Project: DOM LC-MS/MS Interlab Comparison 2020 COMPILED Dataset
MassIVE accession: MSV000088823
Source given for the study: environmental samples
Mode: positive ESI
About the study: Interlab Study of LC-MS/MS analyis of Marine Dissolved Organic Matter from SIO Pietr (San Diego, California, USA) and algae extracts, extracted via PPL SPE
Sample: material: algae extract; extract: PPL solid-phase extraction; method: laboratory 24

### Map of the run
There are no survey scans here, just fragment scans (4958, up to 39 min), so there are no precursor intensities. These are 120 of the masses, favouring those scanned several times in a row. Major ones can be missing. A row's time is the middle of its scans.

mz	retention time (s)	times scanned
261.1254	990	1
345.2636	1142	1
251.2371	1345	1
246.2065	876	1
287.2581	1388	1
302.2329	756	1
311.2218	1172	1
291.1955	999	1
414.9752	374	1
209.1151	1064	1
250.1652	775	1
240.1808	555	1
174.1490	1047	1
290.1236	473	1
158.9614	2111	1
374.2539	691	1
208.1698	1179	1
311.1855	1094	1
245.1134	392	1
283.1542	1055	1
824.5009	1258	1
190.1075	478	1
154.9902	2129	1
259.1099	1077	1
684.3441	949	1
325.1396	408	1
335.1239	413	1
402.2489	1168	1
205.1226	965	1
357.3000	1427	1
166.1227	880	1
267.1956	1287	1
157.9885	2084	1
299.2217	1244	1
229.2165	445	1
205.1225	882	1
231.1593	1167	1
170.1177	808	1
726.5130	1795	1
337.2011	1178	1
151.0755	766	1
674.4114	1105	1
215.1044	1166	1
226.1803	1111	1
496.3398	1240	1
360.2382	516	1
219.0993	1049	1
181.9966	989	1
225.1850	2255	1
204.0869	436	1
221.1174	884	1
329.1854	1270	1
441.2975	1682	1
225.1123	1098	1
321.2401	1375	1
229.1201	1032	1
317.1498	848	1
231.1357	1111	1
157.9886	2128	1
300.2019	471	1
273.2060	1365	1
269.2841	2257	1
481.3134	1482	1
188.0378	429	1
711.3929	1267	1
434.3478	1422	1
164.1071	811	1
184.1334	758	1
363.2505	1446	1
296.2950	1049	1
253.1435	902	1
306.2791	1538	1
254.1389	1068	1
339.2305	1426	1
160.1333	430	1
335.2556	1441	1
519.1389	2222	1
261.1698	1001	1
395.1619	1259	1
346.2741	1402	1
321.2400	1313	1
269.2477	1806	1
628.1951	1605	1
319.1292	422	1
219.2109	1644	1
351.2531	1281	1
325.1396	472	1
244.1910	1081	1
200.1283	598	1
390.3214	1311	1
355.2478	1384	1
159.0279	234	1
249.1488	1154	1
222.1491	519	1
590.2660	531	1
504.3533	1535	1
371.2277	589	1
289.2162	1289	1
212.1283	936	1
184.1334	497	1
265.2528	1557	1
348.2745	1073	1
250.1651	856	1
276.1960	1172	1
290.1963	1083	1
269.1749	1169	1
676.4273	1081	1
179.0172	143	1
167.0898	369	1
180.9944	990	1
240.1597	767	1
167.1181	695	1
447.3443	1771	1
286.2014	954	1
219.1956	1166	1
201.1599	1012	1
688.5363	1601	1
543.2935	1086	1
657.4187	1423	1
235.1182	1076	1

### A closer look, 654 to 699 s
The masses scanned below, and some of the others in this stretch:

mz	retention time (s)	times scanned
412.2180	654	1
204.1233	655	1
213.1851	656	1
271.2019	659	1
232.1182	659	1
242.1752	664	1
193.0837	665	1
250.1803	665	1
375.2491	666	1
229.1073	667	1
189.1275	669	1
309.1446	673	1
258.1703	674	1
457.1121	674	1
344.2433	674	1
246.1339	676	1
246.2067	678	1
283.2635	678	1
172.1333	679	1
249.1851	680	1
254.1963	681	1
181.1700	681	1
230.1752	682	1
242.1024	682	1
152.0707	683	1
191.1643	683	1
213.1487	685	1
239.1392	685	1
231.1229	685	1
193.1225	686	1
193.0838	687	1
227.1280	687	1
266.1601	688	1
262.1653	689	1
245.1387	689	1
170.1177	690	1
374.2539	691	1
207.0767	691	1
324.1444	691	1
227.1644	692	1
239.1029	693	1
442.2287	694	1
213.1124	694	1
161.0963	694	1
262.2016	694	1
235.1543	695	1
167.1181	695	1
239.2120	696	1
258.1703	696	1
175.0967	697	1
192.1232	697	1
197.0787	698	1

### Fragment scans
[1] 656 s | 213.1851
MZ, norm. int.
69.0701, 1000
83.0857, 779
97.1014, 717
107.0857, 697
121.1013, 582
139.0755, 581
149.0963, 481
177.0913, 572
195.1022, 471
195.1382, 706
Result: Ion C13H25O2+, likely [M+H]+ of C13H24O2; structure open. Confidence 0.82.
Annotated peaks: 69.0701 C5H9+; 83.0857 C6H11+; 97.1014 C7H13+; 107.0857 C8H11+

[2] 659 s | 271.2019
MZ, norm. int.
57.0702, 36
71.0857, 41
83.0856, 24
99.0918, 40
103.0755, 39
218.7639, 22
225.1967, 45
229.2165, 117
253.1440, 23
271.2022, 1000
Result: Best ion formula, uncertain: C14H27N2O3+. This spectrum alone may not be enough to confirm it. Confidence 0.83.
Chance of each structure for C14H26N2O3 [M+H]+: CC1(C)CC(N(C=O)CCCC(=O)O)CC(C)(C)N1 (in silico) (0.11); CC1(C)CC(NC(=O)CCCC(=O)O)CC(C)(C)N1 (0.04); something else (0.85)
Annotated peaks: 57.0702 C4H9+; 71.0857 C5H11+; 83.0856 C6H11+; 99.0918 C5H11N2+; 103.0755 C5H11O2+; 225.1967 C13H25N2O+; 271.2022 C14H27N2O3+ (precursor)

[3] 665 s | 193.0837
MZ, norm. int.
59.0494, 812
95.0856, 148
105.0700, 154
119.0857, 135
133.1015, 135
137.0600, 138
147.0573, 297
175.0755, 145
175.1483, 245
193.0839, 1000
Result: Ion C9H14NaO3+, likely [M+Na]+ of C9H14O3; structure open. This ion alone may not settle the call. Confidence 0.84.
Annotated peaks: 59.0494 C3H7O+; 95.0856 C7H11+; 105.0700 C8H9+; 119.0857 C9H11+; 137.0600 C8H9O2+; 193.0839 C9H14NaO3+ (precursor)

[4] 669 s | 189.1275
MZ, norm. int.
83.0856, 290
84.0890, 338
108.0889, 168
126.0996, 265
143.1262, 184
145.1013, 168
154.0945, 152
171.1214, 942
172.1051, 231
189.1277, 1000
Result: Best ion formula, uncertain: C13H17O+. Some main peaks are unassigned, so the spectrum may be mixed.

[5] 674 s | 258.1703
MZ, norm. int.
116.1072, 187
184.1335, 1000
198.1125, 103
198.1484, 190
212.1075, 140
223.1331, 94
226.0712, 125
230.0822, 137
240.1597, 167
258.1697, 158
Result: Ion C13H24NO4+, likely [M+H]+ of C13H23NO4; structure open. Confidence 0.86.
Annotated peaks: 116.1072 C6H14NO+; 184.1335 C10H18NO2+; 198.1125 C10H16NO3+; 198.1484 C11H20NO2+; 223.1331 C13H19O3+; 240.1597 C13H22NO3+; 258.1697 C13H24NO4+ (precursor)

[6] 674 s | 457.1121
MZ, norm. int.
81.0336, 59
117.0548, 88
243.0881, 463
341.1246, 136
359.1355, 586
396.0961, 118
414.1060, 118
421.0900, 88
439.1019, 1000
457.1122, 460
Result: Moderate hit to flavin mononucleotide, Cc1cc2nc3c(=O)[nH]c(=O)nc-3n(CC(O)C(O)C(O)COP(=O)(O)O)c2cc1C; C17H21N4O9P as [M+H]+. The formula is firmer than the structure. Belongs to Nucleosides, nucleotides, and analogues > Flavin nucleotides.
Annotated peaks: 81.0336 C5H5O+; 117.0548 C5H9O3+; 243.0881 C12H11N4O2+; 359.1355 C17H19N4O5+; 396.0961 C16H19N3O7P+; 414.1060 C16H21N3O8P+; 439.1019 C17H20N4O8P+; 457.1122 C17H22N4O9P+ (precursor)

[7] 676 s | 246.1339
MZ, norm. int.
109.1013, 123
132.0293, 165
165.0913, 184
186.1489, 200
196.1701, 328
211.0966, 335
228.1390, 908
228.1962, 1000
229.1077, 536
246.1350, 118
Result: Best ion formula, uncertain: C11H20NO5+.

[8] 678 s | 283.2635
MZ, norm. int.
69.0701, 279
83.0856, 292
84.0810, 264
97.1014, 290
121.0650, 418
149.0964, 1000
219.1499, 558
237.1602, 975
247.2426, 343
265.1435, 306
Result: Mass differences fit 2 H2O to 247.2426. Low-mass fragments fit 97.1014 C7H13+, 83.0856 C6H11+, 69.0701 C5H9+.

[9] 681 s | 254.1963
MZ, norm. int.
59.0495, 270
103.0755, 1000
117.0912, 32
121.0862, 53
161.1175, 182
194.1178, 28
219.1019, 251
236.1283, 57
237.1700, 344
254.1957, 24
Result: Ion C11H28NO5+, likely [M+NH4]+ of C11H24O5; structure open. Confidence 0.98. Class: Organooxygen compounds.
Chance of each structure for C11H24O5 [M+NH4]+: 1-[1-[2-(2-methoxyethoxy)ethoxy]propan-2-yloxy]propan-2-ol, COCCOCCOCC(C)OCC(C)O (0.09); COCCOCCCOCCOCCOC (in silico) (0.06); COCCOCCOCC(C)OCCOC (in silico) (0.03); something else (0.82)
Annotated peaks: 59.0495 C3H7O+; 103.0755 C5H11O2+; 161.1175 C8H17O3+; 237.1700 C11H25O5+; 254.1957 C11H28NO5+ (precursor)

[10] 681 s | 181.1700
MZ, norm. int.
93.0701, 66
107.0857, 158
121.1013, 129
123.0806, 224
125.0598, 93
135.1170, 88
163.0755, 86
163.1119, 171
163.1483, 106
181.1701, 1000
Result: Low-mass fragments fit 135.1170 C10H15+, 107.0857 C8H11+, 93.0701 C7H9+.

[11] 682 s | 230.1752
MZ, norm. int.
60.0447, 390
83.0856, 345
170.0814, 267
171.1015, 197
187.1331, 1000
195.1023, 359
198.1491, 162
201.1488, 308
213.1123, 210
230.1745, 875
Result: The ion is C12H24NO3+. Confidence 0.93.
Annotated peaks: 60.0447 C2H6NO+; 83.0856 C6H11+; 171.1015 C9H15O3+; 187.1331 C10H19O3+; 198.1491 C11H20NO2+; 201.1488 C11H21O3+; 230.1745 C12H24NO3+ (precursor)

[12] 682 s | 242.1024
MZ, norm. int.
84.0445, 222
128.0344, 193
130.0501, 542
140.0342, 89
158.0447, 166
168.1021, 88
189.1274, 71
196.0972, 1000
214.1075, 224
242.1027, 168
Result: The ion is C11H16NO5+. Confidence 1.00. Class: Carboxylic acids and derivatives.
Annotated peaks: 84.0445 C4H6NO+; 128.0344 C5H6NO3+; 130.0501 C5H8NO3+; 140.0342 C6H6NO3+; 158.0447 C6H8NO4+; 168.1021 C9H14NO2+; 196.0972 C10H14NO3+; 214.1075 C10H16NO4+; 242.1027 C11H16NO5+ (precursor)

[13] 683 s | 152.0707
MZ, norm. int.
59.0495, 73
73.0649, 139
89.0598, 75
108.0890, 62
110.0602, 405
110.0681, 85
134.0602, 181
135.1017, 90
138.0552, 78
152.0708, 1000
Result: The ion is C8H10NO2+. Confidence 0.99.
Annotated peaks: 59.0495 C3H7O+; 110.0602 C6H8NO+; 134.0602 C8H8NO+; 138.0552 C7H8NO2+; 152.0708 C8H10NO2+ (precursor)

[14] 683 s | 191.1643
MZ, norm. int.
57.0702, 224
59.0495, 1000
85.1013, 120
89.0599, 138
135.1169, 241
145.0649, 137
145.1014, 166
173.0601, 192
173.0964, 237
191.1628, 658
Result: Low-mass fragments fit 89.0599 C4H9O2+, 85.1013 C6H13+, 59.0495 C3H7O+, 57.0702 C4H9+. Formula candidates: C10H23O3+ 0.40.

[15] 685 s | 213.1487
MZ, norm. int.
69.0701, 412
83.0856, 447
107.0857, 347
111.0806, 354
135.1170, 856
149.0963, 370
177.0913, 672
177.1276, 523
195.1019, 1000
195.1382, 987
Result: Ion C12H21O3+, likely [M+H]+ of C12H20O3; structure open. Confidence 0.84.
Annotated peaks: 69.0701 C5H9+; 83.0856 C6H11+; 107.0857 C8H11+; 111.0806 C7H11O+; 135.1170 C10H15+; 149.0963 C10H13O+; 177.1276 C12H17O+; 195.1382 C12H19O2+

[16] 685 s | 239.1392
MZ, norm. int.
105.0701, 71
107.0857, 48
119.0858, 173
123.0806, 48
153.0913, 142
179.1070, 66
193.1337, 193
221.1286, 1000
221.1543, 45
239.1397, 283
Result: Ion C12H19N2O3+, likely [M+H]+ of C12H18N2O3; structure open. Confidence 0.92.
Annotated peaks: 105.0701 C8H9+; 107.0857 C8H11+; 119.0858 C9H11+; 123.0806 C8H11O+; 153.0913 C9H13O2+; 179.1070 C11H15O2+; 193.1337 C11H17N2O+; 221.1286 C12H17N2O2+; 239.1397 C12H19N2O3+ (precursor)

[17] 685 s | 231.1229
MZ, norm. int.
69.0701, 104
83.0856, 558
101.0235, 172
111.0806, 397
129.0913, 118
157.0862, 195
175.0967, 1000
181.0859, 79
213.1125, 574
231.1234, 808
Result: The ion is C11H19O5+. Confidence 0.99.
Annotated peaks: 69.0701 C5H9+; 83.0856 C6H11+; 101.0235 C4H5O3+; 111.0806 C7H11O+; 129.0913 C7H13O2+; 157.0862 C8H13O3+; 175.0967 C8H15O4+; 181.0859 C10H13O3+; 213.1125 C11H17O4+; 231.1234 C11H19O5+ (precursor)

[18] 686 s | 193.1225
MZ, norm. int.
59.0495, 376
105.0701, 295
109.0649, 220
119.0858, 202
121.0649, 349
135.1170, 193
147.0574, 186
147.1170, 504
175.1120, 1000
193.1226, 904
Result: The ion is C12H17O2+. Confidence 1.00.
Annotated peaks: 59.0495 C3H7O+; 105.0701 C8H9+; 109.0649 C7H9O+; 119.0858 C9H11+; 121.0649 C8H9O+; 135.1170 C10H15+; 147.1170 C11H15+; 175.1120 C12H15O+; 193.1226 C12H17O2+ (precursor)

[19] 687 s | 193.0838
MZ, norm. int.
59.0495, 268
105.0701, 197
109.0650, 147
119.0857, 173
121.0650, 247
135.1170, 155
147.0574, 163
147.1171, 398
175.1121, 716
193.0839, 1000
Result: Best ion formula, uncertain: C9H14NaO3+.

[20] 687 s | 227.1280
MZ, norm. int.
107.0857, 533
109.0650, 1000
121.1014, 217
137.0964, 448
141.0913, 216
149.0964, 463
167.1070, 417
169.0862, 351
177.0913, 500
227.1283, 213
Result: The ion is C12H19O4+. Confidence 1.00.
Annotated peaks: 107.0857 C8H11+; 109.0650 C7H9O+; 137.0964 C9H13O+; 141.0913 C8H13O2+; 149.0964 C10H13O+; 167.1070 C10H15O2+; 169.0862 C9H13O3+; 177.0913 C11H13O2+; 227.1283 C12H19O4+ (precursor)

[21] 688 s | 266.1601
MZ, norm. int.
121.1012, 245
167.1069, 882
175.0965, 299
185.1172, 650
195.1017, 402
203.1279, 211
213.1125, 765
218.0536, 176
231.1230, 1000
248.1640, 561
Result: Ion C11H24NO6+, likely [M+NH4]+ of C11H20O6; structure open. Confidence 0.95.
Chance of each structure for C11H20O6 [M+NH4]+: 2,3-dihydroxyundecanedioic acid, O=C(O)CCCCCCCC(O)C(O)C(=O)O (0.23); something else (0.77)
Annotated peaks: 167.1069 C10H15O2+; 175.0965 C8H15O4+; 185.1172 C10H17O3+; 195.1017 C11H15O3+; 203.1279 C10H19O4+; 213.1125 C11H17O4+; 231.1230 C11H19O5+

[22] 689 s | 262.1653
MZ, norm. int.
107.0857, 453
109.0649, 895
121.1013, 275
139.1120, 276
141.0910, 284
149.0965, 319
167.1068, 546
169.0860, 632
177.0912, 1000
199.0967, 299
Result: The ion is C12H24NO5+. Confidence 1.00.
Annotated peaks: 107.0857 C8H11+; 109.0649 C7H9O+; 139.1120 C9H15O+; 141.0910 C8H13O2+; 149.0965 C10H13O+; 167.1068 C10H15O2+; 169.0860 C9H13O3+; 177.0912 C11H13O2+; 199.0967 C10H15O4+

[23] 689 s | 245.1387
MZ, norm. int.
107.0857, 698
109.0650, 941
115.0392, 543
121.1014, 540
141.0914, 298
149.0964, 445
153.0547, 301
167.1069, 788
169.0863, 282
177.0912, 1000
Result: Ion C12H21O5+, likely [M+H]+ of C12H20O5; structure open. Confidence 0.94.
Annotated peaks: 107.0857 C8H11+; 109.0650 C7H9O+; 115.0392 C5H7O3+; 141.0914 C8H13O2+; 149.0964 C10H13O+; 167.1069 C10H15O2+; 169.0863 C9H13O3+; 177.0912 C11H13O2+

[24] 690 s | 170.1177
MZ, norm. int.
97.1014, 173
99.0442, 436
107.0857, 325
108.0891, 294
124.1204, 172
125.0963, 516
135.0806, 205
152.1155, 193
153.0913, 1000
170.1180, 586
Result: The ion is C9H16NO2+. Confidence 0.98.
Annotated peaks: 97.1014 C7H13+; 99.0442 C5H7O2+; 107.0857 C8H11+; 125.0963 C8H13O+; 135.0806 C9H11O+; 153.0913 C9H13O2+; 170.1180 C9H16NO2+ (precursor)

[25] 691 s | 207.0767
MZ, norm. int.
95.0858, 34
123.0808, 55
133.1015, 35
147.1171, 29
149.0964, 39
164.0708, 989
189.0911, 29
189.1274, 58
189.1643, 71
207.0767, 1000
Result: Best ion formula, uncertain: C10H11N2O3+. May be an in-source fragment. Confidence 0.76.
Annotated peaks: 123.0808 C8H11O+; 164.0708 C9H10NO2+; 207.0767 C10H11N2O3+ (precursor)

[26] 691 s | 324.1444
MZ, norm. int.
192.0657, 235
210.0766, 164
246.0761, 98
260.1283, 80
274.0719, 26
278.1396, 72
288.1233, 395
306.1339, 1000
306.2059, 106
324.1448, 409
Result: The ion is C16H22NO6+. Confidence 1.00.
Annotated peaks: 192.0657 C10H10NO3+; 210.0766 C10H12NO4+; 246.0761 C13H12NO4+; 260.1283 C15H18NO3+; 278.1396 C15H20NO4+; 288.1233 C16H18NO4+; 306.1339 C16H20NO5+; 324.1448 C16H22NO6+ (precursor)

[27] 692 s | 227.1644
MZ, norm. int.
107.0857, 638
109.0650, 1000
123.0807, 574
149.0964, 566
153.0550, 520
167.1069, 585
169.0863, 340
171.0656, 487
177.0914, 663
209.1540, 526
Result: The ion is C13H23O3+. Confidence 1.00.
Annotated peaks: 107.0857 C8H11+; 109.0650 C7H9O+; 123.0807 C8H11O+; 149.0964 C10H13O+; 167.1069 C10H15O2+; 169.0863 C9H13O3+; 209.1540 C13H21O2+

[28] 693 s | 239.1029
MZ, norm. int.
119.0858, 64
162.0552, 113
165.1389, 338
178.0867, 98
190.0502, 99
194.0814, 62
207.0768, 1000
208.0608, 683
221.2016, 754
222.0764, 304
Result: Best ion formula, uncertain: C11H15N2O4+. Confidence 0.77.
Annotated peaks: 119.0858 C9H11+; 162.0552 C9H8NO2+; 178.0867 C10H12NO2+; 190.0502 C10H8NO3+; 194.0814 C10H12NO3+; 207.0768 C10H11N2O3+; 208.0608 C10H10NO4+; 222.0764 C11H12NO4+

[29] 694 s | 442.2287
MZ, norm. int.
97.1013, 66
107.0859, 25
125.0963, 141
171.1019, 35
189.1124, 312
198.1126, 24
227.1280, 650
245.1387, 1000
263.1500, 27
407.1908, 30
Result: Tentatively the lipid MGMG 9:1;O2 (C18H32O11, [M+NH4]+). Confidence 0.78.
Annotated peaks: 97.1013 C7H13+; 125.0963 C8H13O+; 189.1124 C9H17O4+; 227.1280 C12H19O4+; 245.1387 C12H21O5+

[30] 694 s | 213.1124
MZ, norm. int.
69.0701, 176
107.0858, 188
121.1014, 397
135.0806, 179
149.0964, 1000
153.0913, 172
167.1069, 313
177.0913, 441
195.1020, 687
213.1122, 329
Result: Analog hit: Hydroxyphenyllactic acid | O=C(O)C(O)Cc1ccc(O)cc1 | [M+H]+ | delta +30.0470 | +C2H6. (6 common, 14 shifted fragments) That gives C11H16O4 ([M+H]+). Treat the relationship as a lead only.
Annotated peaks: 135.0806 C9H11O+; 149.0964 C10H13O+; 153.0913 C9H13O2+; 167.1069 C10H15O2+; 177.0913 C11H13O2+; 195.1020 C11H15O3+; 213.1122 C11H17O4+ (precursor)

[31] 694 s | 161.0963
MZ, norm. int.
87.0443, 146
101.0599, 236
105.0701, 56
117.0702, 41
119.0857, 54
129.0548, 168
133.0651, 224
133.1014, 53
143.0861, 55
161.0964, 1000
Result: The ion is C11H13O+.

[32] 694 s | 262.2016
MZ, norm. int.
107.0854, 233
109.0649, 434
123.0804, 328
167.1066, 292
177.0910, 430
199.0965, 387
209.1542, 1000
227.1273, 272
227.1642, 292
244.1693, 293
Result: Ion C13H28NO4+, likely [M+NH4]+ of C13H24O4; structure open. Confidence 0.92.
Annotated peaks: 107.0854 C8H11+; 109.0649 C7H9O+; 123.0804 C8H11O+; 167.1066 C10H15O2+; 209.1542 C13H21O2+; 227.1642 C13H23O3+

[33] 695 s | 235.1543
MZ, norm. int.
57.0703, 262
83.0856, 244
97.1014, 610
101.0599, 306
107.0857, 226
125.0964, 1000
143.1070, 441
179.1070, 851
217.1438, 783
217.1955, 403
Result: Tentatively the lipid MG 8:0;O (C11H22O5, [M+H]+). Confidence 0.50.
Annotated peaks: 57.0703 C4H9+; 83.0856 C6H11+; 97.1014 C7H13+; 101.0599 C5H9O2+; 107.0857 C8H11+; 125.0964 C8H13O+; 143.1070 C8H15O2+; 217.1438 C11H21O4+

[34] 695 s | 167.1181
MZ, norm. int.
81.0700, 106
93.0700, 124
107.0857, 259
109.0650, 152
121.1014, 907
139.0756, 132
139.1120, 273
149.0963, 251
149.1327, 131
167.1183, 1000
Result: Best ion formula, uncertain: C9H15N2O+.

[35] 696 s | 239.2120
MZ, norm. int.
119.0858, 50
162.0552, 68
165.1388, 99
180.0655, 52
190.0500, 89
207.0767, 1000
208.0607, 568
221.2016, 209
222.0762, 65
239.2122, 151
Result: Best ion formula, uncertain: C14H27N2O+. Some main peaks are unassigned, so the spectrum may be mixed.

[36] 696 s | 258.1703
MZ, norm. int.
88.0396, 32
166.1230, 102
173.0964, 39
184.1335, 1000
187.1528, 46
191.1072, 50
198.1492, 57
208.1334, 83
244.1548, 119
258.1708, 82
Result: Ion C13H24NO4+, likely [M+H]+ of C13H23NO4; structure open. Confidence 0.73.
Annotated peaks: 166.1230 C10H16NO+; 184.1335 C10H18NO2+; 191.1072 C12H15O2+; 198.1492 C11H20NO2+; 208.1334 C12H18NO2+; 244.1548 C12H22NO4+; 258.1708 C13H24NO4+ (precursor)

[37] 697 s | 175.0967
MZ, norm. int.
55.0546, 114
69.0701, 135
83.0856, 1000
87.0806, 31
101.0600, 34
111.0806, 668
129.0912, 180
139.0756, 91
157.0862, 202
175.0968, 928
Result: The ion is C8H15O4+. Confidence 1.00. Class: Fatty Acyls.
Annotated peaks: 55.0546 C4H7+; 69.0701 C5H9+; 83.0856 C6H11+; 111.0806 C7H11O+; 129.0912 C7H13O2+; 139.0756 C8H11O2+; 157.0862 C8H13O3+; 175.0968 C8H15O4+ (precursor)

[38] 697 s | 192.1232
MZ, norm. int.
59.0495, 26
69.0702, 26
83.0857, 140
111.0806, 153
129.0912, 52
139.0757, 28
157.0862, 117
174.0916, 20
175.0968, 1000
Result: Ion C8H18NO4+, likely [M+NH4]+ of C8H14O4; structure open. Confidence 0.98. Class: Fatty Acyls.
Chance of each structure for C8H14O4 [M+NH4]+: Suberic acid, O=C(O)CCCCCCC(=O)O (0.25); 2-Ethyladipic acid, CCC(CCCC(=O)O)C(=O)O (0.04); 2-Propylglutaric acid, CCCC(CCC(=O)O)C(=O)O (0.03); something else (0.68)
Annotated peaks: 83.0857 C6H11+; 111.0806 C7H11O+; 129.0912 C7H13O2+; 157.0862 C8H13O3+; 175.0968 C8H15O4+

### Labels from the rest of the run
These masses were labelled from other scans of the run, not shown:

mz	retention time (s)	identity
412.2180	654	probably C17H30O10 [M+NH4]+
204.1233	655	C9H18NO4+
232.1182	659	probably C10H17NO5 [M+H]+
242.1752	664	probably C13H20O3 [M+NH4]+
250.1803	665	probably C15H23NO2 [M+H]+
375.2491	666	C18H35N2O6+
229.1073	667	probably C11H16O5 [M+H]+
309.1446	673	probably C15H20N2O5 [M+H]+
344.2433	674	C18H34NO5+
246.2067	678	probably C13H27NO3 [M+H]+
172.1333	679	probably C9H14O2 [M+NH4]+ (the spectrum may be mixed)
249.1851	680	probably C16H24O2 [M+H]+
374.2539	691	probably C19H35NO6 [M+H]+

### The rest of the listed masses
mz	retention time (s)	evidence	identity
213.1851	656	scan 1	probably C13H24O2 [M+H]+
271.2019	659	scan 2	tentatively C14H27N2O3+
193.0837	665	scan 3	probably C9H14O3 [M+Na]+
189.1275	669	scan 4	tentatively C13H17O+ (the spectrum may be mixed)
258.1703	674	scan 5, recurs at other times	probably C13H23NO4 [M+H]+ (perhaps background, or a peak's tail)
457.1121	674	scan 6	tentatively flavin mononucleotide or an isomer, C17H21N4O9P [M+H]+
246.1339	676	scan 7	tentatively C11H20NO5+
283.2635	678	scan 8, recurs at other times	unlabelled (perhaps background, or a peak's tail)
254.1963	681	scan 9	probably C11H24O5 [M+NH4]+
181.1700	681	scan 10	unlabelled
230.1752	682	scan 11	C12H24NO3+
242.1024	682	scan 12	C11H16NO5+
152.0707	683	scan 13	C8H10NO2+
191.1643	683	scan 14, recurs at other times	unlabelled (perhaps background, or a peak's tail)
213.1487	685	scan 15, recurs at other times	probably C12H20O3 [M+H]+ (perhaps background, or a peak's tail)
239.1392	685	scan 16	probably C12H18N2O3 [M+H]+
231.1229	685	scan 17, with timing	probably [M+H-H2O]+ of the molecule that gives 266.1601 (C11H20O6)
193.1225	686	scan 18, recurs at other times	C12H17O2+ (perhaps background, or a peak's tail)
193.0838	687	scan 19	tentatively C9H14NaO3+
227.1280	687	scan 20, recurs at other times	C12H19O4+ (perhaps background, or a peak's tail)
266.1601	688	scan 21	probably C11H20O6 [M+NH4]+
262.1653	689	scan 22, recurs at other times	C12H24NO5+ (perhaps background, or a peak's tail)
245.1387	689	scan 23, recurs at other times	probably C12H20O5 [M+H]+ (perhaps background, or a peak's tail)
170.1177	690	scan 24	C9H16NO2+
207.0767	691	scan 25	tentatively C10H11N2O3+
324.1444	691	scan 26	C16H22NO6+
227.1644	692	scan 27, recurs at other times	C13H23O3+ (perhaps background, or a peak's tail)
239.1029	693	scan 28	tentatively C11H15N2O4+
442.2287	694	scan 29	tentatively MGMG 9:1;O2, C18H32O11 [M+NH4]+
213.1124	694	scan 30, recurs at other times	probably C11H16O4 [M+H]+ (perhaps background, or a peak's tail)
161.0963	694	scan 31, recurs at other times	probably C11H13O+ (perhaps background, or a peak's tail)
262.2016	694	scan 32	probably C13H24O4 [M+NH4]+
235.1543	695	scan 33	tentatively MG 8:0;O, C11H22O5 [M+H]+
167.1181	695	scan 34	tentatively C9H15N2O+
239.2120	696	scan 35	tentatively C14H27N2O+ (the spectrum may be mixed)
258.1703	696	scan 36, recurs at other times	probably C13H23NO4 [M+H]+ (perhaps background, or a peak's tail)
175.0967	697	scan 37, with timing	probably [M+H]+ of the molecule that gives 192.1232 (C8H14O4)
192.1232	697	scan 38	probably C8H14O4 [M+NH4]+
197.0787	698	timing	probably [M+Na]+ of the molecule that gives 192.1232 (C8H14O4)

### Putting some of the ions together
- At 688 s, 2 masses probably come from one molecule, C11H20O6: 266.1601 [M+NH4]+ and 231.1229 [M+H-H2O]+.
- At 697 s, 3 masses probably come from one molecule, C8H14O4: 192.1232 [M+NH4]+, 175.0967 [M+H]+ and 197.0787 [M+Na]+.